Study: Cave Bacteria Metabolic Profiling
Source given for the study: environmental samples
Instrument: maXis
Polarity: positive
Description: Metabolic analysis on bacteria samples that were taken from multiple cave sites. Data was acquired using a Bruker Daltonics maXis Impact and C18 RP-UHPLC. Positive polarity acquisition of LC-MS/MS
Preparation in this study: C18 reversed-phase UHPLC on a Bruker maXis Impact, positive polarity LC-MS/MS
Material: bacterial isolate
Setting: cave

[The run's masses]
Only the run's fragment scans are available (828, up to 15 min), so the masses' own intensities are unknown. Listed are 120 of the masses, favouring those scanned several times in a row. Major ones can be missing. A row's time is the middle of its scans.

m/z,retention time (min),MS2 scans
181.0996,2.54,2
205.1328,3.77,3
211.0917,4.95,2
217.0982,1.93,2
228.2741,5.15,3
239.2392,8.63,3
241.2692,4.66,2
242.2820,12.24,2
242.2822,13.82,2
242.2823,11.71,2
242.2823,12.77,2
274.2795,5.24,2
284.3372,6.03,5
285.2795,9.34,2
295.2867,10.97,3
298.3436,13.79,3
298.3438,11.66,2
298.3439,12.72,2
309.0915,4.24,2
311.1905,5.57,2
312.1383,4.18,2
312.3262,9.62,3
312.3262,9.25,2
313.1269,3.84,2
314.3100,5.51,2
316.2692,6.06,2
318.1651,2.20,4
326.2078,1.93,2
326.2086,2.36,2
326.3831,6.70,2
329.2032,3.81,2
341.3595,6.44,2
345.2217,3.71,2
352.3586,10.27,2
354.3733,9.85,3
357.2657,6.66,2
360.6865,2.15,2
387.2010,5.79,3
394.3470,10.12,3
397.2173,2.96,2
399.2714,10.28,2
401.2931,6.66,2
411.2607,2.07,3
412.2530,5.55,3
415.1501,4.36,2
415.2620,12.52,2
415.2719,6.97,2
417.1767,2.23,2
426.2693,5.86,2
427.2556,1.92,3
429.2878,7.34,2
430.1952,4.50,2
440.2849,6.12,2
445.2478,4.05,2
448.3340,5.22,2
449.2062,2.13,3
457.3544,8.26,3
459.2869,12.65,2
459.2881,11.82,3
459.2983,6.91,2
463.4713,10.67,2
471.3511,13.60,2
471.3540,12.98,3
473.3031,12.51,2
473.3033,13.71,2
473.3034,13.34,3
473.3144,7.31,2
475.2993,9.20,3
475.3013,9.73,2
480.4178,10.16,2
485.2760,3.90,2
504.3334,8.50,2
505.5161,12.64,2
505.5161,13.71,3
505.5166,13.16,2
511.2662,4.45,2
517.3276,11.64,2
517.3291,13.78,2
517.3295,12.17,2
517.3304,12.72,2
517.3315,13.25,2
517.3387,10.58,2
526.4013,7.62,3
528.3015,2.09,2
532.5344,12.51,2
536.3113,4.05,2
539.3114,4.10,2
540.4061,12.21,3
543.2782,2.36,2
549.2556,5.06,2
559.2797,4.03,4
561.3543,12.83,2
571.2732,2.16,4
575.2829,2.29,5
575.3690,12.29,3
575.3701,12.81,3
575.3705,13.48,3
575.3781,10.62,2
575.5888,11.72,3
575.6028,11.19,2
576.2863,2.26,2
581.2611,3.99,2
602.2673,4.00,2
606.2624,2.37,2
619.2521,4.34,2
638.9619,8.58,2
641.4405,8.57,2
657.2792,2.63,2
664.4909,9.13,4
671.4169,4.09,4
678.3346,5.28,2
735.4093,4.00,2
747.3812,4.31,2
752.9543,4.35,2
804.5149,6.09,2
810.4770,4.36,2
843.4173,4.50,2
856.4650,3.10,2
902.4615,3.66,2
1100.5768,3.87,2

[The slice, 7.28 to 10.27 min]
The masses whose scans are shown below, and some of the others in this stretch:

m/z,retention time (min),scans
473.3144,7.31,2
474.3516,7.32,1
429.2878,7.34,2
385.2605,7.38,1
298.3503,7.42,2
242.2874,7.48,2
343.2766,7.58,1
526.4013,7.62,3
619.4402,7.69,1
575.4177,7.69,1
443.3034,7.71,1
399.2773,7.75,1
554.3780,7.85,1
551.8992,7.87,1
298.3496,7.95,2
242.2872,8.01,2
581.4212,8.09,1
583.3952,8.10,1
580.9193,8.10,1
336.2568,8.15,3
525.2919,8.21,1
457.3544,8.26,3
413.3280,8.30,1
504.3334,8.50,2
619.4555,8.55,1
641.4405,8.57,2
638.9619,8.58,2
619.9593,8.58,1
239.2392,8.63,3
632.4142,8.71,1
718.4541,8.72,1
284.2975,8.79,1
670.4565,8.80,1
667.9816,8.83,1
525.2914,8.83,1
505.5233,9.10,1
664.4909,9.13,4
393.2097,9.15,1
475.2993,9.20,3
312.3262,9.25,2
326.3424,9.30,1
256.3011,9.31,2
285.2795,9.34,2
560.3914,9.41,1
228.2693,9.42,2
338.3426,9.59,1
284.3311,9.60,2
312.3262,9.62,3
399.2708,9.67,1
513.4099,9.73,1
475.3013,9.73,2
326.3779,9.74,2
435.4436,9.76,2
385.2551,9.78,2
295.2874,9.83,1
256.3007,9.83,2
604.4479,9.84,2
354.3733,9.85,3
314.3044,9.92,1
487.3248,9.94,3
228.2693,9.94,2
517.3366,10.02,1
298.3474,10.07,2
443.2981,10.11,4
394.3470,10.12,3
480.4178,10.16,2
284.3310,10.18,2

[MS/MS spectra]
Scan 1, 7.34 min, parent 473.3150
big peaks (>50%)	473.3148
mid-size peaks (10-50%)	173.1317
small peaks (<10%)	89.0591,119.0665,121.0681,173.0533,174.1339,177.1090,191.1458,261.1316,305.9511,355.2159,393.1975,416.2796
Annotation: Small ions: 89.0591 C4H9O2+. Commonly read as 89.0591 (polyethylene glycol unit), though other structures fit. No formula scored well. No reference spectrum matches.

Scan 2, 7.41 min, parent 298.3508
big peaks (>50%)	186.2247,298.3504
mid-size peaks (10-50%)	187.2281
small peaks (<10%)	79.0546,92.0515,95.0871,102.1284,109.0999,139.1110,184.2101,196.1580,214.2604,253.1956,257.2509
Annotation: Small ions: 102.1284 C6H16N+, 95.0871 C7H11+. No formula scored well. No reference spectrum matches.

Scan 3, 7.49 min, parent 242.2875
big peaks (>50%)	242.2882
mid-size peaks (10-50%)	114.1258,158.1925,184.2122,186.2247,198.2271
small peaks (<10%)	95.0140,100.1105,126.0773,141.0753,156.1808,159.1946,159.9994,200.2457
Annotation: Neutral losses: C4H8 to 186.2247. No formula scored well. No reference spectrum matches.

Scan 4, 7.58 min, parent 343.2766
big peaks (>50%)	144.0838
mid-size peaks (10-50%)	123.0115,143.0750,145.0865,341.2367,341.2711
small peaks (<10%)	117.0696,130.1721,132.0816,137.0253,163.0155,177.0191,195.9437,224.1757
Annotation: C22H35N2O+; most likely C22H34N2O as [M+H]+. No structure assigned. Much of the strong signal is not assigned to this ion.

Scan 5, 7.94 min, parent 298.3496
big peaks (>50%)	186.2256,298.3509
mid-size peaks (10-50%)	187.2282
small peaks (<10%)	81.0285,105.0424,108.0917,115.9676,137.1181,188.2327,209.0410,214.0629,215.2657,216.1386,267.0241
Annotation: Tentative composition C20H44N+. This scan alone may not settle the call.

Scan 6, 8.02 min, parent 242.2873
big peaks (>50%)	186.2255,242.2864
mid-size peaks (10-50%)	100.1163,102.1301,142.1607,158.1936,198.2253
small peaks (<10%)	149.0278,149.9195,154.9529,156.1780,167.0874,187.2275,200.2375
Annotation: Neutral losses: C4H8 to 186.2255. Small ions: 142.1607 C9H20N+. No formula scored well. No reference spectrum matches.

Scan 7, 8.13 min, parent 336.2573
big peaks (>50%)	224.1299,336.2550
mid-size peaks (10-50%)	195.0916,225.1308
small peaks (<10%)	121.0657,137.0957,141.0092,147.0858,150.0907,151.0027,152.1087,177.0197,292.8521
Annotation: Ion formula C20H34NO3+; adduct and structure open. This scan alone may not settle the call.
Peak formulas, by exact mass: 336.2550 = C20H34NO3+ (precursor) | 224.1299 = C12H18NO3+ | 152.1087 = C9H14NO+ | 150.0907 = C9H12NO+ | 137.0957 = C9H13O+ | 121.0657 = C8H9O+

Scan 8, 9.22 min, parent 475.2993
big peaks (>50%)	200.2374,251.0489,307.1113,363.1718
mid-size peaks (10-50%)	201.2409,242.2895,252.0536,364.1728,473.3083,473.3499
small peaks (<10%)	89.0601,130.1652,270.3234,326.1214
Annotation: Small ions: 89.0601 C4H9O2+. No formula scored well. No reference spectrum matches.

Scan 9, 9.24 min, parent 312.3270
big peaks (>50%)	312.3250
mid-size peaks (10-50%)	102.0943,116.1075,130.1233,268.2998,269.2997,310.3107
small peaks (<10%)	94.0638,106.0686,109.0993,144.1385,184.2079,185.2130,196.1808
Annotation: Tentative composition C20H42NO+.

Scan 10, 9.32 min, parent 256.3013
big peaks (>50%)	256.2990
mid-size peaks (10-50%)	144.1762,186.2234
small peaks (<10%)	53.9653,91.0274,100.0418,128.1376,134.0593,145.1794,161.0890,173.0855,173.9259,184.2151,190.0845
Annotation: Tentative composition C17H38N+.

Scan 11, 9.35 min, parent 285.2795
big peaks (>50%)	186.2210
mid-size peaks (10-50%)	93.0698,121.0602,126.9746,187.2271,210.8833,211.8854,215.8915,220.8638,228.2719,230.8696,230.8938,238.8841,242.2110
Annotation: No formula scored well. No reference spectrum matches.

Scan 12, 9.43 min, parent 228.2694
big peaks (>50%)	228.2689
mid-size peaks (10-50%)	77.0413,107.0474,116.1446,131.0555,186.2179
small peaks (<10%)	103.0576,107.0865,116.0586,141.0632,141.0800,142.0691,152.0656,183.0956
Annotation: Tentative composition C15H34N+.

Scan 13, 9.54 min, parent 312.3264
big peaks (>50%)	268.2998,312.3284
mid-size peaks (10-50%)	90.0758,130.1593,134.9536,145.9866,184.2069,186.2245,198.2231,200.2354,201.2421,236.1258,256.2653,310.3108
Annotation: Tentative composition C20H42NO+.

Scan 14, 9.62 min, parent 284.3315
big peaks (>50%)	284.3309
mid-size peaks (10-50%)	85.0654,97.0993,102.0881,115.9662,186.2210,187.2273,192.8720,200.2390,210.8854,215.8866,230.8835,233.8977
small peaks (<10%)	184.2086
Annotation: Tentative composition C19H42N+.

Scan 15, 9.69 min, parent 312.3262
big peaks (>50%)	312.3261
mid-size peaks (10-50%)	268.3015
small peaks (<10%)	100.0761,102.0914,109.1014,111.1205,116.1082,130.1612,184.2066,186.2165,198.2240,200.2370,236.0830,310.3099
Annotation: Tentative composition C20H42NO+.

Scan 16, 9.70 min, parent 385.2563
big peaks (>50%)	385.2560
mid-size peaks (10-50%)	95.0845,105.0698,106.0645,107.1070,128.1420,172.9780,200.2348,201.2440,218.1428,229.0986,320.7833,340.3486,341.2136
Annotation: Small ions: 128.1420 C8H18N+. No formula scored well. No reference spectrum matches.

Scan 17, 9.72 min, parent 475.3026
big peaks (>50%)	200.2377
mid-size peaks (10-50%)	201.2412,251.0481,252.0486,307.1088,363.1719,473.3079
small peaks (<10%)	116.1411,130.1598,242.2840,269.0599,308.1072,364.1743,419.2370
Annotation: Tentative composition C27H43N2O3S+.
Peak formulas, by exact mass: 419.2370 = C23H35N2O3S+ (loss of C4H8) | 363.1719 = C19H27N2O3S+ | 307.1088 = C15H19N2O3S+ | 242.2840 = C16H36N+ | 200.2377 = C13H30N+ | 130.1598 = C8H20N+

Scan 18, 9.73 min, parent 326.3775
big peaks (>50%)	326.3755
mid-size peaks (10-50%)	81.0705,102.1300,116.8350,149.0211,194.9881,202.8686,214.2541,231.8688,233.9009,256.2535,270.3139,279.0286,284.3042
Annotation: Tentative composition C22H48N+. Much of the strong signal is not assigned to this ion.

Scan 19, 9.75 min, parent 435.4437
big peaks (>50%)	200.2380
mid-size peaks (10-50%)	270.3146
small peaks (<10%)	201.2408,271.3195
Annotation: Candidate ion formulas, none certain: C27H55N4+, score 0.14. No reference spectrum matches.

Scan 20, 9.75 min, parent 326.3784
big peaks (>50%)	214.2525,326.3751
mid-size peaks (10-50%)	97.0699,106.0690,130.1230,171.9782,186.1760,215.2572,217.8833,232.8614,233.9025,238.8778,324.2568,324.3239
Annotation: Tentative composition C22H48N+. This scan alone may not settle the call. Much of the strong signal is not assigned to this ion.

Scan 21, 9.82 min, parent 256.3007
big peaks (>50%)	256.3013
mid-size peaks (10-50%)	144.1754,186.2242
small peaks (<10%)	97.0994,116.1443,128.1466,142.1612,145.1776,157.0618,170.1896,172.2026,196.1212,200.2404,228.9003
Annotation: Tentative composition C17H38N+.

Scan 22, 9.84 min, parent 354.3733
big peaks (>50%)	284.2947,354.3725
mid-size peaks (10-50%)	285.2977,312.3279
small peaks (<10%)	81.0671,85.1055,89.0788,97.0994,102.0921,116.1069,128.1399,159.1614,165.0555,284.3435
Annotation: C23H48NO+; most likely C23H47NO as [M+H]+. No structure assigned.
Possible structures for C23H47NO [M+H]+ (probability): amylamine-C18:0, CCCCCCCCCCCCCCCCCC(=O)NCCCCC 0.07 | N-(3-methylbutyl)octadecanamide, CCCCCCCCCCCCCCCCCC(=O)NCCC(C)C 0.07 | N-undecyldodecanamide, CCCCCCCCCCCNC(=O)CCCCCCCCCCC 0.03 | something else 0.83
Peak formulas, by exact mass: 354.3725 = C23H48NO+ (precursor) | 312.3279 = C20H42NO+ (loss of C3H6) | 284.2947 = C18H38NO+ (loss of C5H10) | 116.1069 = C6H14NO+ | 102.0921 = C5H12NO+ | 97.0994 = C7H13+

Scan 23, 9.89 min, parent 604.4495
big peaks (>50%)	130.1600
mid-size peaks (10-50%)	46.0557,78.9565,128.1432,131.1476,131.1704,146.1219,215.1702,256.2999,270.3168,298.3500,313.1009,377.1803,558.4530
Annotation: Small ions: 130.1600 C8H20N+, 128.1432 C8H18N+. No formula scored well. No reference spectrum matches.

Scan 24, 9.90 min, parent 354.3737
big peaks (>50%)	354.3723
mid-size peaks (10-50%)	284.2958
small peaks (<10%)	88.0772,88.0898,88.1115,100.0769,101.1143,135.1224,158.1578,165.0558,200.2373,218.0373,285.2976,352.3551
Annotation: C23H48NO+; most likely C23H47NO as [M+H]+. No structure assigned.
Possible structures for C23H47NO [M+H]+ (probability): amylamine-C18:0, CCCCCCCCCCCCCCCCCC(=O)NCCCCC 0.10 | N-(3-methylbutyl)octadecanamide, CCCCCCCCCCCCCCCCCC(=O)NCCC(C)C 0.09 | something else 0.81
Peak formulas, by exact mass: 354.3723 = C23H48NO+ (precursor) | 284.2958 = C18H38NO+ (loss of C5H10) | 200.2373 = C13H30N+ | 100.0769 = C5H10NO+ | 88.1115 = C5H14N+ | 88.0772 = C4H10NO+

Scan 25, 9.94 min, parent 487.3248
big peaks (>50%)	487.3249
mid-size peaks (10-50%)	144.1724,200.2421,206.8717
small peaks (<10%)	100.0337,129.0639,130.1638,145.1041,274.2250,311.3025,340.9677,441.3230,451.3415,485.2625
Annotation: Neutral losses: CH2O2 to 441.3230. No formula scored well. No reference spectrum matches.

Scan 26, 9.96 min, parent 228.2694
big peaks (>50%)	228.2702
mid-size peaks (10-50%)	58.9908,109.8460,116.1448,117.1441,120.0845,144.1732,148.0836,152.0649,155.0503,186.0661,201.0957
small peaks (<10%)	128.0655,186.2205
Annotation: Tentative composition C15H34N+.

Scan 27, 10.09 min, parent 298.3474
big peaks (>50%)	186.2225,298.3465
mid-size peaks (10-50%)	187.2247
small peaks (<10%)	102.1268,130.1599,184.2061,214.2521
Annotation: Ion formula C20H44N+; adduct and structure open. This scan alone may not settle the call.
Peak formulas, by exact mass: 298.3465 = C20H44N+ (precursor) | 214.2521 = C14H32N+ (loss of C6H12) | 186.2225 = C12H28N+ | 184.2061 = C12H26N+ | 130.1599 = C8H20N+ | 102.1268 = C6H16N+

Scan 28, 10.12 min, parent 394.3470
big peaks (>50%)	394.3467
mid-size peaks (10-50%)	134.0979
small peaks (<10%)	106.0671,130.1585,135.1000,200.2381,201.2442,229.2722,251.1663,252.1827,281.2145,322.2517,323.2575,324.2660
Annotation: Tentatively DODPA, CC(C)(C)CC(C)(C)c1ccc(Nc2ccc(C(C)(C)CC(C)(C)C)cc2)cc1 (C28H43N, [M+H]+).
Possible structures for C28H43N [M+H]+ (probability): DODPA, CC(C)(C)CC(C)(C)c1ccc(Nc2ccc(C(C)(C)CC(C)(C)C)cc2)cc1 0.68 | CCCCCC(C)(C)c1ccc(Nc2ccc(C(C)(C)CCCCC)cc2)cc1 0.12 | CCC(C)(C)C(C)(C)c1ccc(Nc2ccc(C(C)(C)C(C)(C)CC)cc2)cc1 0.04 | something else 0.16
Peak formulas, by exact mass: 394.3467 = C28H44N+ (precursor) | 324.2660 = C23H34N+ (loss of C5H10) | 322.2517 = C23H32N+ (loss of C5H12) | 200.2381 = C13H30N+ | 134.0979 = C9H12N+ | 130.1585 = C8H20N+ | 106.0671 = C7H8N+

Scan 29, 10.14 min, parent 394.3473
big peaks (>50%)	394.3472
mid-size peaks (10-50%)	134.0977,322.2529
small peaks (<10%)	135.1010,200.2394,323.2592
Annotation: Tentatively DODPA, CC(C)(C)CC(C)(C)c1ccc(Nc2ccc(C(C)(C)CC(C)(C)C)cc2)cc1 (C28H43N, [M+H]+).
Possible structures for C28H43N [M+H]+ (probability): DODPA, CC(C)(C)CC(C)(C)c1ccc(Nc2ccc(C(C)(C)CC(C)(C)C)cc2)cc1 0.70 | CCCCCC(C)(C)c1ccc(Nc2ccc(C(C)(C)CCCCC)cc2)cc1 0.12 | CCC(C)(C)C(C)(C)c1ccc(Nc2ccc(C(C)(C)C(C)(C)CC)cc2)cc1 0.04 | something else 0.14
Peak formulas, by exact mass: 394.3472 = C28H44N+ (precursor) | 322.2529 = C23H32N+ (loss of C5H12) | 200.2394 = C13H30N+ | 134.0977 = C9H12N+

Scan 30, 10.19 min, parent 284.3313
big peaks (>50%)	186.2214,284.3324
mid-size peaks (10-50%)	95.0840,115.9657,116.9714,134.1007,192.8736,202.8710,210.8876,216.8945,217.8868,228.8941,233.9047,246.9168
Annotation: Tentative composition C19H42N+. Much of the strong signal is not assigned to this ion.

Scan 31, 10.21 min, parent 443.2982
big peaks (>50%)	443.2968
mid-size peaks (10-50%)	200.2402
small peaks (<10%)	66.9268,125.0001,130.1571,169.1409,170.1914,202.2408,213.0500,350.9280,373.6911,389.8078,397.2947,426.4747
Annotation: Neutral losses: CH2O2 to 397.2947. Small ions: 170.1914 C11H24N+. No formula scored well. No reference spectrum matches.

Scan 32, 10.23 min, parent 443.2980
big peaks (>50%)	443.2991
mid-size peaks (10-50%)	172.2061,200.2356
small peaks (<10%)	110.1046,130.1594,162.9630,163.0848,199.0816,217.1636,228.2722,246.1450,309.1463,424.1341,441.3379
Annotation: Small ions: 172.2061 C11H26N+, 130.1594 C8H20N+. No formula scored well. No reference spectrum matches.

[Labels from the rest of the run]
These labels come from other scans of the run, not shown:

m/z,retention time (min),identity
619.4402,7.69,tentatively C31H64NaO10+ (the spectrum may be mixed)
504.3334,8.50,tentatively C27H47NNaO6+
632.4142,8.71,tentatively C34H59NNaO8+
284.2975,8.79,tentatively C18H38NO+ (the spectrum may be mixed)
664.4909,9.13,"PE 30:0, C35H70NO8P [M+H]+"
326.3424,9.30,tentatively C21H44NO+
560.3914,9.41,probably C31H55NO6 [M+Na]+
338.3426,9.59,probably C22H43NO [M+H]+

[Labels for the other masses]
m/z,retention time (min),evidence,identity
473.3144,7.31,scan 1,unassigned
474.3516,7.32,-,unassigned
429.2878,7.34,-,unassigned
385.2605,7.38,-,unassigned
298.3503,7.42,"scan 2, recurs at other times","unassigned (perhaps background, or a peak's tail)"
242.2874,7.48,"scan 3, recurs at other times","unassigned (perhaps background, or a peak's tail)"
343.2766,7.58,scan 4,probably C22H34N2O [M+H]+ (the spectrum may be mixed)
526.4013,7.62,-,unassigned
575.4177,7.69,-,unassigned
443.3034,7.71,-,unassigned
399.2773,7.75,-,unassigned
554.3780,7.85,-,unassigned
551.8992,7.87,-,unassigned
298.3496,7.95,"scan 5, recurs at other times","tentatively C20H44N+ (perhaps background, or a peak's tail)"
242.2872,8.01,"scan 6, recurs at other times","unassigned (perhaps background, or a peak's tail)"
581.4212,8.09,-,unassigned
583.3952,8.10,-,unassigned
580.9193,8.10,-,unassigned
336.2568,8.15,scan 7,probably C20H34NO3+
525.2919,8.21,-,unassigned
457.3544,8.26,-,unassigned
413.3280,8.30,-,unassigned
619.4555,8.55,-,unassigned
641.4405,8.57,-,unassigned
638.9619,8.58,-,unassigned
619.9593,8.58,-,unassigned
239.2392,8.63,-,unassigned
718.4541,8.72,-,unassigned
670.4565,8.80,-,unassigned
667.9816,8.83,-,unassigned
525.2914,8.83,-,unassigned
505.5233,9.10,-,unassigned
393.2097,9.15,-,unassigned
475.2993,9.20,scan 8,unassigned
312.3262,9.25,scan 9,tentatively C20H42NO+
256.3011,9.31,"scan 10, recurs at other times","tentatively C17H38N+ (perhaps background, or a peak's tail)"
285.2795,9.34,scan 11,unassigned
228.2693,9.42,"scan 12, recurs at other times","tentatively C15H34N+ (perhaps background, or a peak's tail)"
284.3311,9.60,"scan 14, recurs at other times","tentatively C19H42N+ (perhaps background, or a peak's tail)"
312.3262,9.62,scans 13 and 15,tentatively C20H42NO+
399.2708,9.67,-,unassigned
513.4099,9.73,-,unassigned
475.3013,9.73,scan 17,tentatively C27H43N2O3S+
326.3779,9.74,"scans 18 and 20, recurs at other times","tentatively C22H48N+ (the spectrum may be mixed) (perhaps background, or a peak's tail)"
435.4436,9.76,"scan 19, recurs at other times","unassigned (perhaps background, or a peak's tail)"
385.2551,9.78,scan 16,unassigned
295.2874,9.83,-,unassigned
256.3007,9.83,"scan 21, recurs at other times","tentatively C17H38N+ (perhaps background, or a peak's tail)"
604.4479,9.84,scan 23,unassigned
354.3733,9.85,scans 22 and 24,probably C23H47NO [M+H]+
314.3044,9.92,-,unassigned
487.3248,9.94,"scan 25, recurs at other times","unassigned (perhaps background, or a peak's tail)"
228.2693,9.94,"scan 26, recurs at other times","tentatively C15H34N+ (perhaps background, or a peak's tail)"
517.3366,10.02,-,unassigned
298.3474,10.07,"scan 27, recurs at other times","probably C20H44N+ (perhaps background, or a peak's tail)"
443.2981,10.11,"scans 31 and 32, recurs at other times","unassigned (perhaps background, or a peak's tail)"
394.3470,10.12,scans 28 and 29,"tentatively DODPA, C28H43N [M+H]+, usually a lab contaminant"
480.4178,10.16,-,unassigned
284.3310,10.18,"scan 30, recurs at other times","tentatively C19H42N+ (the spectrum may be mixed) (perhaps background, or a peak's tail)"